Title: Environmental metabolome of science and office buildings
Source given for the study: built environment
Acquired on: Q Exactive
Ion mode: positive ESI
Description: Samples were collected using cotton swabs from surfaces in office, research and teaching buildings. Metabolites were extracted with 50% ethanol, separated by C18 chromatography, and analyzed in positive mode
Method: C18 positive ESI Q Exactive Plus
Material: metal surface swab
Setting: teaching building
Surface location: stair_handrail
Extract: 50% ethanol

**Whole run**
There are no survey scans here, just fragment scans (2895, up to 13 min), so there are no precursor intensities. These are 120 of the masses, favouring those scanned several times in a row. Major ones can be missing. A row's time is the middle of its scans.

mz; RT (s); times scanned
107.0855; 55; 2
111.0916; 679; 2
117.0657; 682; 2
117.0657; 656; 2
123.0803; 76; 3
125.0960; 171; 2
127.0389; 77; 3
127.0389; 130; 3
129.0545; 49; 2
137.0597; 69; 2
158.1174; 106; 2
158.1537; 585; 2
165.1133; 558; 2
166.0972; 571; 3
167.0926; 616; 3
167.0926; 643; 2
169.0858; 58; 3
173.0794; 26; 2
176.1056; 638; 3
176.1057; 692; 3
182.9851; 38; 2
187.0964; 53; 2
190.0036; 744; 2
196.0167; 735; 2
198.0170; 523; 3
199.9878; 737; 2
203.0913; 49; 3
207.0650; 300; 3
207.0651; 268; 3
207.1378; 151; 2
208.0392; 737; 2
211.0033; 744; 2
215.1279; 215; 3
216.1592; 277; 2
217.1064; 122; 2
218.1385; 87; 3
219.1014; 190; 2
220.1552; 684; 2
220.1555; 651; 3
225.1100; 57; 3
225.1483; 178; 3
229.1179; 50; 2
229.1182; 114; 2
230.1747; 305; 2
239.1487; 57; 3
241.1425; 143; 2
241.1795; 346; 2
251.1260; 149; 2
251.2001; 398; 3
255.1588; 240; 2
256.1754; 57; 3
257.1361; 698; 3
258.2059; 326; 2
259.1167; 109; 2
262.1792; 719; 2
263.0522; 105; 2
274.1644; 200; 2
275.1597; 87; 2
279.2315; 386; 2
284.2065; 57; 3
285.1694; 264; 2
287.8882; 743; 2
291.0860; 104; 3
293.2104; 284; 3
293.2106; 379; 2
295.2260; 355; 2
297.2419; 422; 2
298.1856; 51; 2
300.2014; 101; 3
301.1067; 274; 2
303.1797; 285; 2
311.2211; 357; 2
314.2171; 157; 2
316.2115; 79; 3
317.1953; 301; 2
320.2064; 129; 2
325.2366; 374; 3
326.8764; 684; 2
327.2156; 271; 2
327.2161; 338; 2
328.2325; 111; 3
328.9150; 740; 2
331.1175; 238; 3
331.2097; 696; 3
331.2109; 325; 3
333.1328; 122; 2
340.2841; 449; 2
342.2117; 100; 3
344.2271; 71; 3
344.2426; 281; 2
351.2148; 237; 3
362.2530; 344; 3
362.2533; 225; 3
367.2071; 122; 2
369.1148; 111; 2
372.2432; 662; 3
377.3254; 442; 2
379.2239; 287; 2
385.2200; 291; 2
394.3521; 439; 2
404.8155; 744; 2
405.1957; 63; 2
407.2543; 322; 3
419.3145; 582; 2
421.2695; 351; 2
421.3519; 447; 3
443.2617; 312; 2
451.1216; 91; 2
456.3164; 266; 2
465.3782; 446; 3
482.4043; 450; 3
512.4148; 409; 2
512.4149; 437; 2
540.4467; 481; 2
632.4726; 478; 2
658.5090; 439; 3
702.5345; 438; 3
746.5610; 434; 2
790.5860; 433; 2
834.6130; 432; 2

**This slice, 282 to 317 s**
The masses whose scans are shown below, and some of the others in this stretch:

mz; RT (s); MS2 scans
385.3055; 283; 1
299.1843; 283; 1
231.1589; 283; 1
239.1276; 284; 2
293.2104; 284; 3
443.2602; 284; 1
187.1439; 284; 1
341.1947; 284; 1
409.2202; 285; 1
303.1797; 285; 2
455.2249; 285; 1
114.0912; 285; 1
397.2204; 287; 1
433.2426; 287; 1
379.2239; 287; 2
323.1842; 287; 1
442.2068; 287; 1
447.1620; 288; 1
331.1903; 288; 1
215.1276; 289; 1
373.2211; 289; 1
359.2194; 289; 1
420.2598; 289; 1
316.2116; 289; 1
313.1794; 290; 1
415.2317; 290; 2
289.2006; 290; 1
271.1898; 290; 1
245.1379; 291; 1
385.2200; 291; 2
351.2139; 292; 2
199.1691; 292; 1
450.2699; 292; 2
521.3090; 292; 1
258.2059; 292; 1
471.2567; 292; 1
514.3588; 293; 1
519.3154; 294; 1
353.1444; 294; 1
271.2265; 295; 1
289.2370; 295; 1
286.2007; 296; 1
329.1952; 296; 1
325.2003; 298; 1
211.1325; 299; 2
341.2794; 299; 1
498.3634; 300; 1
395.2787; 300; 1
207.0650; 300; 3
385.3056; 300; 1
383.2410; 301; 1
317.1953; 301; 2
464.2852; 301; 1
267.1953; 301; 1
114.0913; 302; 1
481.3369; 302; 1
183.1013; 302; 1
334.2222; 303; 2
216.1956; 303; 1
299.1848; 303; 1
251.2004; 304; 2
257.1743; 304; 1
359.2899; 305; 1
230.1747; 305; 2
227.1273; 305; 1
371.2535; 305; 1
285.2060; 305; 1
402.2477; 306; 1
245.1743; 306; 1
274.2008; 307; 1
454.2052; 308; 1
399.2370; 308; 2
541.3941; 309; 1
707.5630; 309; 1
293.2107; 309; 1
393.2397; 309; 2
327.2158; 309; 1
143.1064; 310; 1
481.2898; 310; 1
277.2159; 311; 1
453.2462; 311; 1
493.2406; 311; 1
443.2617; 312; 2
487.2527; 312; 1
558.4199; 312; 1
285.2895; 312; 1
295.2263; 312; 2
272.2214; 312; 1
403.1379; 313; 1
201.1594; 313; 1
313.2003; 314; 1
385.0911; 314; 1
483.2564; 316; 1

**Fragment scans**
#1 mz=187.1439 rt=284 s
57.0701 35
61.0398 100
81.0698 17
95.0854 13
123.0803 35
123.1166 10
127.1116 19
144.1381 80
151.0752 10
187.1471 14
Likely formula C9H18N2O2 ([M+H]+, ion C9H19N2O2+). (p = 0.99).
Structure candidates for C9H18N2O2 [M+H]+, most likely first:
N-carbamoyloctanamide, CCCCCCCC(=O)NC(N)=O: 47%
Capuride, CCC(C)C(CC)C(=O)NC(N)=O: 4%
none of these: 49%
Peak formulas, by exact mass:
144.1381 C8H18NO+ loss of HNCO
127.1116 C8H15O+ loss of CH4N2O
123.0803 C8H11O+
95.0854 C7H11+ loss of C2H8N2O2
81.0698 C6H9+ loss of C3H10N2O2
57.0701 C4H9+ loss of C5H10N2O2

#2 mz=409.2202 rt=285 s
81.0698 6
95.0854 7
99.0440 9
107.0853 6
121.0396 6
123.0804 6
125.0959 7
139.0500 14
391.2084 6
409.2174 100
Likely formula C20H34O7 ([M+Na]+, ion C20H34NaO7+). This scan alone may not settle the call. (p = 0.78).
Peak formulas, by exact mass:
409.2174 C20H34NaO7+ (precursor)
391.2084 C20H32NaO6+ loss of H2O
125.0959 C8H13O+
123.0804 C8H11O+
107.0853 C8H11+
99.0440 C5H7O2+
95.0854 C7H11+
81.0698 C6H9+

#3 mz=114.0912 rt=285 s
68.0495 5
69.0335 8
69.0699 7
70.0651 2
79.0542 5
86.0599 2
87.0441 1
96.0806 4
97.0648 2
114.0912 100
Ion formula C6H12NO+; adduct and structure open. (p = 1.00).
Peak formulas, by exact mass:
114.0912 C6H12NO+ (precursor)
97.0648 C6H9O+ loss of NH3
96.0806 C6H10N+ loss of H2O
86.0599 C4H8NO+ loss of C2H4
79.0542 C6H7+ loss of H2O + NH3
70.0651 C4H8N+ loss of C2H4O
69.0699 C5H9+ loss of CH3NO
69.0335 C4H5O+ loss of C2H7N
68.0495 C4H6N+ loss of C2H6O

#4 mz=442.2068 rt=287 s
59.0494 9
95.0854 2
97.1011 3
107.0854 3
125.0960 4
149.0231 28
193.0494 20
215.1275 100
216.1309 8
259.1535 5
Likely formula C21H28O9 ([M+NH4]+, ion C21H32NO9+). (p = 0.99).
Peak formulas, by exact mass:
259.1535 C13H23O5+ loss of C8H9NO4
215.1275 C11H19O4+
193.0494 C10H9O4+
149.0231 C8H5O3+
125.0960 C8H13O+
59.0494 C3H7O+

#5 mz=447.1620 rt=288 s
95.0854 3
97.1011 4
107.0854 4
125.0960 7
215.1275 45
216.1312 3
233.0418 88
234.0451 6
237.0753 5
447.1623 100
Elutes with scan 4, and together they fit one molecule, C21H28O9, as [M+NH4]+ there and [M+Na]+ here. That would make the ion C21H28NaO9+.
Peak formulas, by exact mass:
447.1623 C21H28NaO9+ (precursor)
237.0753 C12H13O5+
233.0418 C10H10NaO5+
215.1275 C11H19O4+
125.0960 C8H13O+
107.0854 C8H11+
97.1011 C7H13+

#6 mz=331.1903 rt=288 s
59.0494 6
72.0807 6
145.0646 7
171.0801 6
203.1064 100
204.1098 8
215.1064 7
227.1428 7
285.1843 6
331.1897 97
Ion formula C20H27O4+; adduct and structure open. (p = 1.00).
Peak formulas, by exact mass:
331.1897 C20H27O4+ (precursor)
285.1843 C19H25O2+ loss of CH2O2
227.1428 C16H19O+ loss of C4H8O3
215.1064 C14H15O2+ loss of C6H12O2
203.1064 C13H15O2+ loss of C7H12O2
171.0801 C12H11O+ loss of C8H16O3
145.0646 C10H9O+ loss of C10H18O3
59.0494 C3H7O+

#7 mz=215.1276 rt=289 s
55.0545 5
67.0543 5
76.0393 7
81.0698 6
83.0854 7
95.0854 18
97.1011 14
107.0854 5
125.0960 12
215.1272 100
Ion formula C11H19O4+; adduct and structure open. (p = 1.00).
Peak formulas, by exact mass:
215.1272 C11H19O4+ (precursor)
125.0960 C8H13O+ loss of C3H6O3
107.0854 C8H11+ loss of C3H8O4
97.1011 C7H13+ loss of C4H6O4
95.0854 C7H11+ loss of C4H8O4
83.0854 C6H11+ loss of C5H8O4
81.0698 C6H9+ loss of C5H10O4
67.0543 C5H7+ loss of C6H12O4
55.0545 C4H7+ loss of C7H12O4

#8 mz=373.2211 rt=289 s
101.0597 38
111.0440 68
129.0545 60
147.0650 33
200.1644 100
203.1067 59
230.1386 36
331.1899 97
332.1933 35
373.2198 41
Tentative composition C19H33O7+. This scan alone may not settle the call. (p = 0.75).
Peak formulas, by exact mass:
373.2198 C19H33O7+ (precursor)
203.1067 C13H15O2+
147.0650 C6H11O4+
129.0545 C6H9O3+
111.0440 C6H7O2+
101.0597 C5H9O2+

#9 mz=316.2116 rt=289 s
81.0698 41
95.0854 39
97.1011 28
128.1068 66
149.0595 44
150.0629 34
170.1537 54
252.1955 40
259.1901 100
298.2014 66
Likely formula C16H29NO5 ([M+H]+, ion C16H30NO5+). (p = 0.98).
Structure candidates for C16H29NO5 [M+H]+, most likely first:
14-(carboxymethylamino)-14-oxotetradecanoic acid, O=C(O)CCCCCCCCCCCCC(=O)NCC(=O)O (in silico): 15%
none of these: 85%
Peak formulas, by exact mass:
298.2014 C16H28NO4+ loss of H2O
259.1901 C14H27O4+ loss of C2H3NO
252.1955 C15H26NO2+ loss of CH2O2 + H2O
170.1537 C10H20NO+ loss of C6H10O4
149.0595 C9H9O2+
128.1068 C7H14NO+ loss of C9H16O4
97.1011 C7H13+
95.0854 C7H11+
81.0698 C6H9+

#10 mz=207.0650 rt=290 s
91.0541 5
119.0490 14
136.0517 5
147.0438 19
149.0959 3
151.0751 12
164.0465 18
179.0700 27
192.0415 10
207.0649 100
Likely formula C11H10O4 ([M+H]+, ion C11H11O4+). (p = 0.97).
Peak formulas, by exact mass:
207.0649 C11H11O4+ (precursor)
192.0415 C10H8O4+•
179.0700 C10H11O3+ loss of CO
164.0465 C9H8O3+•
151.0751 C9H11O2+ loss of C2O2
147.0438 C9H7O2+ loss of C2H4O2
136.0517 C8H8O2+•
119.0490 C8H7O+ loss of C3H4O3
91.0541 C7H7+ loss of C4H4O4

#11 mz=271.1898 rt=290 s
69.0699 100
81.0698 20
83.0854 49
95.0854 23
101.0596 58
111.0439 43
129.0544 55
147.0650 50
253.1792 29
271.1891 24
Ion formula C15H27O4+; adduct and structure open. (p = 0.99).
Structure candidates for C15H26O4 [M+H]+, most likely first:
6-[(Z)-non-3-enoxy]-6-oxohexanoic acid, CCCCCC=CCCOC(=O)CCCCC(=O)O: 23%
1,8-dioxacycloheptadecane-2,7-dione, O=C1CCCCC(=O)OCCCCCCCCCO1: 7%
none of these: 70%
Peak formulas, by exact mass:
271.1891 C15H27O4+ (precursor)
253.1792 C15H25O3+ loss of H2O
147.0650 C6H11O4+ loss of C9H16
129.0544 C6H9O3+ loss of C9H18O
111.0439 C6H7O2+ loss of C9H20O2
101.0596 C5H9O2+ loss of C10H18O2
95.0854 C7H11+ loss of C8H16O4
83.0854 C6H11+ loss of C9H16O4
81.0698 C6H9+ loss of C9H18O4
69.0699 C5H9+

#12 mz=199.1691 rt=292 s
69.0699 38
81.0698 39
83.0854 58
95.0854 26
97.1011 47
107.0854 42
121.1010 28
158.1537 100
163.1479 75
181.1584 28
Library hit: 5-Dodecanolide; C12H22O2; [M+H]+; C1(CCCCCCC)CCCC(=O)O1. Compound class: Organoheterocyclic compounds > Lactones.
Peak formulas, by exact mass:
181.1584 C12H21O+ loss of H2O
163.1479 C12H19+ loss of 2 H2O
121.1010 C9H13+
107.0854 C8H11+
97.1011 C7H13+ loss of C5H10O2
95.0854 C7H11+ loss of C5H12O2
83.0854 C6H11+ loss of C6H12O2
81.0698 C6H9+ loss of C6H14O2
69.0699 C5H9+ loss of C7H14O2

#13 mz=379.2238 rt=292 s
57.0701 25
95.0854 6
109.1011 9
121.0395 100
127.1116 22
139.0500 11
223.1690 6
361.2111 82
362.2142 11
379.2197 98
Small ions: 139.0500 C6H7N2O2+, 127.1116 C8H15O+, 109.1011 C8H13+, 95.0854 C7H11+, 57.0701 C4H9+.

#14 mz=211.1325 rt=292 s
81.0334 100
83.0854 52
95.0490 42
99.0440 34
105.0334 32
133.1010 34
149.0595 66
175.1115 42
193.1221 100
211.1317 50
Ion formula C12H19O3+; adduct and structure open. (p = 1.00).
Peak formulas, by exact mass:
211.1317 C12H19O3+ (precursor)
193.1221 C12H17O2+ loss of H2O
175.1115 C12H15O+ loss of 2 H2O
149.0595 C9H9O2+
133.1010 C10H13+ loss of C2H6O3
105.0334 C7H5O+
99.0440 C5H7O2+ loss of C7H12O
95.0490 C6H7O+ loss of C6H12O2
83.0854 C6H11+ loss of C6H8O3
81.0334 C5H5O+ loss of C7H14O2

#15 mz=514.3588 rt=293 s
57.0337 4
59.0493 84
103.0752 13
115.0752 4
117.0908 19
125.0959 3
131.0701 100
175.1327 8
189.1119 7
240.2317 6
Likely formula C24H48O10 ([M+NH4]+, ion C24H52NO10+). (p = 0.95).
Structure candidates for C24H48O10 [M+NH4]+, most likely first:
CC(O)COC(C)COC(C)COC(C)COC(C)COC(C)COC(C)COC(C)C(=O)O (in silico): 16%
CC(O)COC(C)COC(C)COC(C)C(=O)OC(C)COC(C)COC(C)COC(C)CO: 8%
CC(O)COC(C)COC(C)COC(C)COC(C)COC(C)COC(C)COCCC(=O)O: 4%
none of these: 72%
Peak formulas, by exact mass:
240.2317 C15H30NO+
189.1119 C9H17O4+
175.1327 C9H19O3+
131.0701 C6H11O3+
117.0908 C6H13O2+
115.0752 C6H11O2+
103.0752 C5H11O2+
59.0493 C3H7O+

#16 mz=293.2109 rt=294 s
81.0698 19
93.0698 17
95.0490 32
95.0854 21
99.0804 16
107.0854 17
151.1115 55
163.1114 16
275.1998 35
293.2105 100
Ion formula C18H29O3+; adduct and structure open. (p = 1.00).
Peak formulas, by exact mass:
293.2105 C18H29O3+ (precursor)
275.1998 C18H27O2+ loss of H2O
163.1114 C11H15O+ loss of C7H14O2
151.1115 C10H15O+ loss of C8H14O2
107.0854 C8H11+ loss of C10H18O3
99.0804 C6H11O+ loss of C12H18O2
95.0854 C7H11+ loss of C11H18O3
95.0490 C6H7O+ loss of C12H22O2
93.0698 C7H9+
81.0698 C6H9+

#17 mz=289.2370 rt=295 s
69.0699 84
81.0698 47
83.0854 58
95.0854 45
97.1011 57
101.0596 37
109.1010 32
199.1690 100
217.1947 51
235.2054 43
Likely formula C16H32O4 ([M+H]+, ion C16H33O4+). (p = 0.99).
Peak formulas, by exact mass:
235.2054 C16H27O+ loss of 3 H2O
217.1947 C16H25+
199.1690 C12H23O2+ loss of C4H10O2
109.1010 C8H13+
101.0596 C5H9O2+ loss of C11H24O2
97.1011 C7H13+ loss of C9H20O4
95.0854 C7H11+
83.0854 C6H11+
81.0698 C6H9+
69.0699 C5H9+

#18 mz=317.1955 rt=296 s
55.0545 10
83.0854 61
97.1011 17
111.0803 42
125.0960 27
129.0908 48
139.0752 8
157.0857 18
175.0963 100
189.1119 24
Likely formula C16H28O6 ([M+H]+, ion C16H29O6+). (p = 0.97).
Structure candidates for C16H28O6 [M+H]+, most likely first:
O=C(O)CCCCCCCOC(=O)CCCCCCC(=O)O (in silico): 14%
CCC(CCCC(=O)O)COC(=O)CCCCCCC(=O)O (in silico): 4%
none of these: 82%
Peak formulas, by exact mass:
189.1119 C9H17O4+ loss of C7H12O2
175.0963 C8H15O4+ loss of C8H14O2
157.0857 C8H13O3+ loss of C8H16O3
139.0752 C8H11O2+ loss of C8H18O4
129.0908 C7H13O2+ loss of C9H16O4
125.0960 C8H13O+ loss of C8H16O5
111.0803 C7H11O+
97.1011 C7H13+
83.0854 C6H11+
55.0545 C4H7+

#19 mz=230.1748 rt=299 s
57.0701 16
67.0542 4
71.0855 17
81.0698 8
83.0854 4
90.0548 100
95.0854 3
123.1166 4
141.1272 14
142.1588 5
Likely formula C12H23NO3 ([M+H]+, ion C12H24NO3+). (p = 0.99). Likely class: Carboxylic acids and derivatives.
Peak formulas, by exact mass:
142.1588 C9H20N+ loss of C3H4O3
141.1272 C9H17O+ loss of C3H7NO2
90.0548 C3H8NO2+ loss of C9H16O
83.0854 C6H11+ loss of C6H13NO3
81.0698 C6H9+ loss of C6H15NO3
71.0855 C5H11+ loss of C7H13NO3
67.0542 C5H7+ loss of C7H17NO3
57.0701 C4H9+ loss of C8H15NO3

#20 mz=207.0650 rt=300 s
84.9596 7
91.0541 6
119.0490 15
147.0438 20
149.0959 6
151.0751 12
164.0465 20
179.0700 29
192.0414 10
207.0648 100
Ion formula C11H11O4+; adduct and structure open. (p = 1.00).
Peak formulas, by exact mass:
207.0648 C11H11O4+ (precursor)
192.0414 C10H8O4+•
179.0700 C10H11O3+ loss of CO
164.0465 C9H8O3+•
151.0751 C9H11O2+ loss of C2O2
147.0438 C9H7O2+ loss of C2H4O2
119.0490 C8H7O+ loss of C3H4O3
91.0541 C7H7+ loss of C4H4O4

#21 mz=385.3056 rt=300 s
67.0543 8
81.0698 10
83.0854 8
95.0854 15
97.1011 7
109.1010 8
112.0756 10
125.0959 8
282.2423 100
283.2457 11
Likely formula C21H40N2O4 ([M+H]+, ion C21H41N2O4+). (p = 0.73). Likely class: Carboxylic acids and derivatives.
Peak formulas, by exact mass:
282.2423 C17H32NO2+ loss of C4H9NO2
125.0959 C8H13O+
112.0756 C6H10NO+
109.1010 C8H13+
97.1011 C7H13+
95.0854 C7H11+
83.0854 C6H11+
81.0698 C6H9+
67.0543 C5H7+

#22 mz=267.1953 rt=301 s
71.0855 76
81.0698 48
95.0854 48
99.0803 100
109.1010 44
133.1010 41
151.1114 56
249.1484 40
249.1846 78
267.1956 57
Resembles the [M+H]+ spectrum of FA 18:3;O (m/z 295.2268); the precursor differs by -C2H4. That gives C16H26O3 ([M+H]+). Likely change: C2H4 fewer (chain two carbons shorter). The scaffold is a hypothesis.
Peak formulas, by exact mass:
267.1956 C16H27O3+ (precursor)
249.1846 C16H25O2+ loss of H2O
151.1114 C10H15O+ loss of C6H12O2
133.1010 C10H13+ loss of C6H14O3
109.1010 C8H13+ loss of C8H14O3
99.0803 C6H11O+ loss of C10H16O2
95.0854 C7H11+ loss of C9H16O3
81.0698 C6H9+ loss of C10H18O3
71.0855 C5H11+ loss of C11H16O3

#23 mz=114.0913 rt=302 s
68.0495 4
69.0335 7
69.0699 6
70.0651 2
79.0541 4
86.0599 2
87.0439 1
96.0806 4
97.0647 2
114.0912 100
Ion formula C6H12NO+; adduct and structure open. (p = 1.00).
Peak formulas, by exact mass:
114.0912 C6H12NO+ (precursor)
97.0647 C6H9O+ loss of NH3
96.0806 C6H10N+ loss of H2O
86.0599 C4H8NO+ loss of C2H4
79.0541 C6H7+ loss of H2O + NH3
70.0651 C4H8N+ loss of C2H4O
69.0699 C5H9+ loss of CH3NO
69.0335 C4H5O+ loss of C2H7N
68.0495 C4H6N+ loss of C2H6O

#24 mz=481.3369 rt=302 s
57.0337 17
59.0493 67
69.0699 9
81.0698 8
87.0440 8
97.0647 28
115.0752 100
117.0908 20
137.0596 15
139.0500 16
Tentative composition C24H49O9+. Another ion of the same compound would help confirm this. (p = 0.62).
Peak formulas, by exact mass:
137.0596 C8H9O2+
117.0908 C6H13O2+
115.0752 C6H11O2+
97.0647 C6H9O+
87.0440 C4H7O2+
81.0698 C6H9+
69.0699 C5H9+
59.0493 C3H7O+
57.0337 C3H5O+

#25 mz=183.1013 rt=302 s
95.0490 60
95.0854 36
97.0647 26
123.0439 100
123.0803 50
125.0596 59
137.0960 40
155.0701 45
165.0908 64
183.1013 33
Ion formula C10H15O3+; adduct and structure open. (p = 1.00).
Peak formulas, by exact mass:
183.1013 C10H15O3+ (precursor)
165.0908 C10H13O2+ loss of H2O
155.0701 C8H11O3+ loss of C2H4
137.0960 C9H13O+ loss of CH2O2
125.0596 C7H9O2+ loss of C3H6O
123.0803 C8H11O+ loss of C2H4O2
123.0439 C7H7O2+ loss of C3H8O
97.0647 C6H9O+ loss of C4H6O2
95.0854 C7H11+ loss of C3H4O3
95.0490 C6H7O+ loss of C4H8O2

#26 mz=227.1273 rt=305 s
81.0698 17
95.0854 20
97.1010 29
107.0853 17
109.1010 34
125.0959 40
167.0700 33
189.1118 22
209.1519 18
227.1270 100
Ion formula C12H19O4+; adduct and structure open. (p = 0.99).
Peak formulas, by exact mass:
227.1270 C12H19O4+ (precursor)
189.1118 C9H17O4+ loss of C3H2
167.0700 C9H11O3+ loss of C3H8O
125.0959 C8H13O+ loss of C4H6O3
109.1010 C8H13+ loss of C4H6O4
107.0853 C8H11+ loss of C4H8O4
97.1010 C7H13+ loss of C5H6O4
95.0854 C7H11+ loss of C5H8O4
81.0698 C6H9+ loss of C6H10O4

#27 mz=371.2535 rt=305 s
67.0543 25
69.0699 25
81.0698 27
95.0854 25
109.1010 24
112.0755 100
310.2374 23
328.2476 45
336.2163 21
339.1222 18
Formula only (level 4): C19H34N2O5, [M+H]+.
Peak formulas, by exact mass:
336.2163 C19H30NO4+ loss of H2O + NH3
328.2476 C18H34NO4+ loss of HNCO
310.2374 C18H32NO3+ loss of CH3NO2
112.0755 C6H10NO+
109.1010 C8H13+
95.0854 C7H11+
81.0698 C6H9+
69.0699 C5H9+
67.0543 C5H7+

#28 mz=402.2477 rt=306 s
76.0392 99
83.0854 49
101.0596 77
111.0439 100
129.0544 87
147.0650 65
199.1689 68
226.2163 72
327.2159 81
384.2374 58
Likely formula C20H35NO7 ([M+H]+, ion C20H36NO7+). (p = 1.00). Likely class: Carboxylic acids and derivatives.
Structure candidates for C20H35NO7 [M+H]+, most likely first:
O=C(O)CCCCC(=O)OCCCCCCCCCCCC(=O)NCC(=O)O (in silico): 18%
none of these: 82%
Peak formulas, by exact mass:
384.2374 C20H34NO6+ loss of H2O
327.2159 C18H31O5+ loss of C2H5NO2
226.2163 C14H28NO+ loss of C6H8O6
199.1689 C12H23O2+
147.0650 C6H11O4+
129.0544 C6H9O3+
111.0439 C6H7O2+
101.0596 C5H9O2+
83.0854 C6H11+
76.0392 C2H6NO2+

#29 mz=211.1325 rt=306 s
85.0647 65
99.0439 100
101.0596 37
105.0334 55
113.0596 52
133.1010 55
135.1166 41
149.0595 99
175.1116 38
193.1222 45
Ion formula C12H19O3+; adduct and structure open. (p = 1.00).
Peak formulas, by exact mass:
193.1222 C12H17O2+ loss of H2O
175.1116 C12H15O+ loss of 2 H2O
149.0595 C9H9O2+
135.1166 C10H15+ loss of C2H4O3
133.1010 C10H13+ loss of C2H6O3
113.0596 C6H9O2+ loss of C6H10O
105.0334 C7H5O+
101.0596 C5H9O2+ loss of C7H10O
99.0439 C5H7O2+ loss of C7H12O
85.0647 C5H9O+ loss of C7H10O2

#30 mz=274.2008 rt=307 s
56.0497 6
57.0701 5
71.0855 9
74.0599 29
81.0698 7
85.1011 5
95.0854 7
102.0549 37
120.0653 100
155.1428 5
Ion formula C14H28NO4+; adduct and structure open. (p = 1.00). Likely class: Carboxylic acids and derivatives.
Peak formulas, by exact mass:
155.1428 C10H19O+ loss of C4H9NO3
120.0653 C4H10NO3+ loss of C10H18O
102.0549 C4H8NO2+ loss of C10H20O2
95.0854 C7H11+ loss of C7H17NO4
85.1011 C6H13+ loss of C8H15NO4
81.0698 C6H9+ loss of C8H19NO4
74.0599 C3H8NO+
71.0855 C5H11+
57.0701 C4H9+
56.0497 C3H6N+

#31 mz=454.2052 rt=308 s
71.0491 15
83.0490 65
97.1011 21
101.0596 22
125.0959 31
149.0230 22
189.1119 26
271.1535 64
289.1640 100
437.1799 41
Precursor loses NH3 to 437.1799. Small ions: 125.0959 C8H13O+, 101.0596 C5H9O2+, 97.1011 C7H13+, 83.0490 C5H7O+, 71.0491 C4H7O+. Formula candidates: C22H32NO9+, score 0.29.

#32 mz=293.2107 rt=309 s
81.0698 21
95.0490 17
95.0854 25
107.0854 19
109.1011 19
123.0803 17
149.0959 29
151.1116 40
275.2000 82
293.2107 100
Ion formula C18H29O3+; adduct and structure open. (p = 1.00). Likely class: Fatty Acyls.
Peak formulas, by exact mass:
293.2107 C18H29O3+ (precursor)
275.2000 C18H27O2+ loss of H2O
151.1116 C10H15O+ loss of C8H14O2
149.0959 C10H13O+ loss of C8H16O2
123.0803 C8H11O+ loss of C10H18O2
109.1011 C8H13+ loss of C10H16O3
107.0854 C8H11+ loss of C10H18O3
95.0854 C7H11+ loss of C11H18O3
95.0490 C6H7O+ loss of C12H22O2
81.0698 C6H9+

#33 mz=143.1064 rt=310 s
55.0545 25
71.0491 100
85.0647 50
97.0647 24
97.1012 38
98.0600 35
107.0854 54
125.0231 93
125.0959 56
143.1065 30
Ion formula C8H15O2+; adduct and structure open. (p = 1.00).
Peak formulas, by exact mass:
143.1065 C8H15O2+ (precursor)
125.0959 C8H13O+ loss of H2O
107.0854 C8H11+ loss of 2 H2O
97.1012 C7H13+ loss of CH2O2
97.0647 C6H9O+ loss of C2H6O
85.0647 C5H9O+ loss of C3H6O
71.0491 C4H7O+ loss of C4H8O
55.0545 C4H7+ loss of C4H8O2

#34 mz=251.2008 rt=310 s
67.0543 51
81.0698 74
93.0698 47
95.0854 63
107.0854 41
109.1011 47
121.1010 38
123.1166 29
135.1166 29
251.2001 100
Ion formula C16H27O2+; adduct and structure open. (p = 1.00). Likely class: Fatty Acyls.
Peak formulas, by exact mass:
251.2001 C16H27O2+ (precursor)
135.1166 C10H15+ loss of C6H12O2
123.1166 C9H15+ loss of C7H12O2
121.1010 C9H13+ loss of C7H14O2
109.1011 C8H13+ loss of C8H14O2
107.0854 C8H11+ loss of C8H16O2
95.0854 C7H11+ loss of C9H16O2
93.0698 C7H9+ loss of C9H18O2
81.0698 C6H9+ loss of C10H18O2
67.0543 C5H7+ loss of C11H20O2

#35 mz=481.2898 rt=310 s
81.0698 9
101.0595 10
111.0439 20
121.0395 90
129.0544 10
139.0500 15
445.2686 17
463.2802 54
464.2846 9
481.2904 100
Precursor ion composition C25H41N2O7+; no structure assigned.
Peak formulas, by exact mass:
481.2904 C25H41N2O7+ (precursor)
463.2802 C25H39N2O6+ loss of H2O
445.2686 C25H37N2O5+ loss of 2 H2O
139.0500 C6H7N2O2+
129.0544 C6H9O3+
121.0395 C6H5N2O+
111.0439 C6H7O2+
101.0595 C5H9O2+
81.0698 C6H9+

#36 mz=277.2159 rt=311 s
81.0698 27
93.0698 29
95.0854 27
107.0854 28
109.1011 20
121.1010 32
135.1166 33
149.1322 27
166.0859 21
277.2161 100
C18H28O2, seen as [M+H]+: FA 18:4. The chain is known only by its carbons and double bonds. (fatty acid).
Peak formulas, by exact mass:
277.2161 C18H29O2+ (precursor)
149.1322 C11H17+ loss of C7H12O2
135.1166 C10H15+ loss of C8H14O2
121.1010 C9H13+ loss of C9H16O2
109.1011 C8H13+ loss of C10H16O2
107.0854 C8H11+ loss of C10H18O2
95.0854 C7H11+ loss of C11H18O2
93.0698 C7H9+ loss of C11H20O2
81.0698 C6H9+ loss of C12H20O2

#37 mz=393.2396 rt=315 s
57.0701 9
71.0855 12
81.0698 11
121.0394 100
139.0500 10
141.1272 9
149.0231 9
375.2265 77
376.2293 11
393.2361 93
Tentative composition C21H33N2O5+. (p = 0.63).
Peak formulas, by exact mass:
393.2361 C21H33N2O5+ (precursor)
375.2265 C21H31N2O4+ loss of H2O
149.0231 C8H5O3+
141.1272 C9H17O+
139.0500 C6H7N2O2+
121.0394 C6H5N2O+
81.0698 C6H9+
71.0855 C5H11+
57.0701 C4H9+

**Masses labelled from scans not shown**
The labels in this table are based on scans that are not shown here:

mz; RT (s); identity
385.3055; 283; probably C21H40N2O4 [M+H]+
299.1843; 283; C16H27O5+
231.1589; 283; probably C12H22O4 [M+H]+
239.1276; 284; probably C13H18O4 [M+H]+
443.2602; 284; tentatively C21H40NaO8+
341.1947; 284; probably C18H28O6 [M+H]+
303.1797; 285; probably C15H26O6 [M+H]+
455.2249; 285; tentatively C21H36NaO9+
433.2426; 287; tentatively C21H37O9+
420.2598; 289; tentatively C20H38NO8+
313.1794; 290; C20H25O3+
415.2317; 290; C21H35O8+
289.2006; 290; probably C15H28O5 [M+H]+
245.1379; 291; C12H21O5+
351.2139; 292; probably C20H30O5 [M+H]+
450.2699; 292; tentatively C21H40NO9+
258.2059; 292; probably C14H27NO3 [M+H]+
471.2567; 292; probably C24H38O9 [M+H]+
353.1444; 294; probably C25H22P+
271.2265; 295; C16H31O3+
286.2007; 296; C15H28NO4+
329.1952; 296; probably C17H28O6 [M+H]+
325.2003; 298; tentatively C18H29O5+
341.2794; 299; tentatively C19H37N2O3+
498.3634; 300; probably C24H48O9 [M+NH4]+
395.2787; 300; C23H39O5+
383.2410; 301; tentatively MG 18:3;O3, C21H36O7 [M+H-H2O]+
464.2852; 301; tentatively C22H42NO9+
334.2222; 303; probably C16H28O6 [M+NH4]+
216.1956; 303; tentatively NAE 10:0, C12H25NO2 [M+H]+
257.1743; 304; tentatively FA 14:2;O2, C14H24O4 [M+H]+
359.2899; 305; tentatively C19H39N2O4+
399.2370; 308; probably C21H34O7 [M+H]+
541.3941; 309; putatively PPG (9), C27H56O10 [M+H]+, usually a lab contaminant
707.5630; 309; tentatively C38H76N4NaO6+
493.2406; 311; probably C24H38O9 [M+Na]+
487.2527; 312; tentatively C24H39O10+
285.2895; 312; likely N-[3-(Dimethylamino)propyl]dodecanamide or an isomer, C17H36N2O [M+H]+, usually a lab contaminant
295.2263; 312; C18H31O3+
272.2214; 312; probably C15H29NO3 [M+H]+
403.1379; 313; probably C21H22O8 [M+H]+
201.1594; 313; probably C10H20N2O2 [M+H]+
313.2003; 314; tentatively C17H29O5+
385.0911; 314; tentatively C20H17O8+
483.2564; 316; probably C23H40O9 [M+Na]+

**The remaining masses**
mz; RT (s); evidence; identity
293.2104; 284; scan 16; C18H29O3+
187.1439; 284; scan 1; probably C9H18N2O2 [M+H]+
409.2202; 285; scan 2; probably C20H34O7 [M+Na]+
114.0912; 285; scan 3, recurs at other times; C6H12NO+ (perhaps background, or a peak's tail)
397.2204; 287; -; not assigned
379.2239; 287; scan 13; not assigned
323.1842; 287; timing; probably [M+H-H2O]+ of the molecule that gives 341.1947 (C18H28O6)
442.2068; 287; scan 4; probably C21H28O9 [M+NH4]+
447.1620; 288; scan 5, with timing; probably [M+Na]+ of the molecule that gives 442.2068 (C21H28O9)
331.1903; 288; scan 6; C20H27O4+
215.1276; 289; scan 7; C11H19O4+
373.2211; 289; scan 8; tentatively C19H33O7+
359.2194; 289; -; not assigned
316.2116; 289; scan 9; probably C16H29NO5 [M+H]+
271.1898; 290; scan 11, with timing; probably [M+H-H2O]+ of the molecule that gives 289.2006 (C15H28O5)
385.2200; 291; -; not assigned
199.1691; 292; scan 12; putatively 5-Dodecanolide, C12H22O2 [M+H]+
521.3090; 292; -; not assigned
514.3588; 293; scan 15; probably C24H48O10 [M+NH4]+
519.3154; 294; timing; probably [M+Na]+ of the molecule that gives 514.3588 (C24H48O10)
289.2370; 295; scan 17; probably C16H32O4 [M+H]+
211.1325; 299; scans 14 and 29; C12H19O3+
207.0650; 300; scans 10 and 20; probably C11H10O4 [M+H]+
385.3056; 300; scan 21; probably C21H40N2O4 [M+H]+
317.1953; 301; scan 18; probably C16H28O6 [M+H]+
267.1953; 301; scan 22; probably C16H26O3 [M+H]+
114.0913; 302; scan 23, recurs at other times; C6H12NO+ (perhaps background, or a peak's tail)
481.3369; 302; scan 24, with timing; probably [M+H]+ of the molecule that gives 498.3634 (C24H48O9)
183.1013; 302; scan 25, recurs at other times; C10H15O3+ (perhaps background, or a peak's tail)
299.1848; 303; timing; probably [M+H-H2O]+ of the molecule that gives 317.1953 (C16H28O6)
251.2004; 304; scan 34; C16H27O2+
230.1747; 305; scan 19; probably C12H23NO3 [M+H]+
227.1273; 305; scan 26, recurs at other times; C12H19O4+ (perhaps background, or a peak's tail)
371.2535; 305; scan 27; probably C19H34N2O5 [M+H]+
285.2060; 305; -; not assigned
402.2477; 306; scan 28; probably C20H35NO7 [M+H]+
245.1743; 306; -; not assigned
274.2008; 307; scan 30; C14H28NO4+
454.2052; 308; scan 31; not assigned
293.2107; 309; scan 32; C18H29O3+
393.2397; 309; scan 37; tentatively C21H33N2O5+
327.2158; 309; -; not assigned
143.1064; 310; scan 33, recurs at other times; C8H15O2+ (perhaps background, or a peak's tail)
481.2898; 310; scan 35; C25H41N2O7+
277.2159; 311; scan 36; putatively FA 18:4, C18H28O2 [M+H]+
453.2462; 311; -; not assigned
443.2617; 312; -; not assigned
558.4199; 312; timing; probably [M+NH4]+ of the molecule that gives 541.3941 (putatively PPG (9)), usually a lab contaminant

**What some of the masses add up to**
- At 284 s, 2 masses probably come from one molecule, C18H28O6: 341.1947 [M+H]+ and 323.1842 [M+H-H2O]+.
- At 287 s, 2 masses probably come from one molecule, C21H28O9: 442.2068 [M+NH4]+ and 447.1620 [M+Na]+.
- At 290 s, 2 masses probably come from one molecule, C15H28O5: 289.2006 [M+H]+ and 271.1898 [M+H-H2O]+.
- At 293 s, 2 masses probably come from one molecule, C24H48O10: 514.3588 [M+NH4]+ and 519.3154 [M+Na]+.
- At 300 s, 2 masses probably come from one molecule, C24H48O9: 498.3634 [M+NH4]+ and 481.3369 [M+H]+.
- At 301 s, 2 masses probably come from one molecule, C16H28O6: 317.1953 [M+H]+ and 299.1848 [M+H-H2O]+.
- At 309 s, 2 masses probably come from one molecule, putatively PPG (9) (C27H56O10), usually a lab contaminant: 541.3941 [M+H]+ and 558.4199 [M+NH4]+.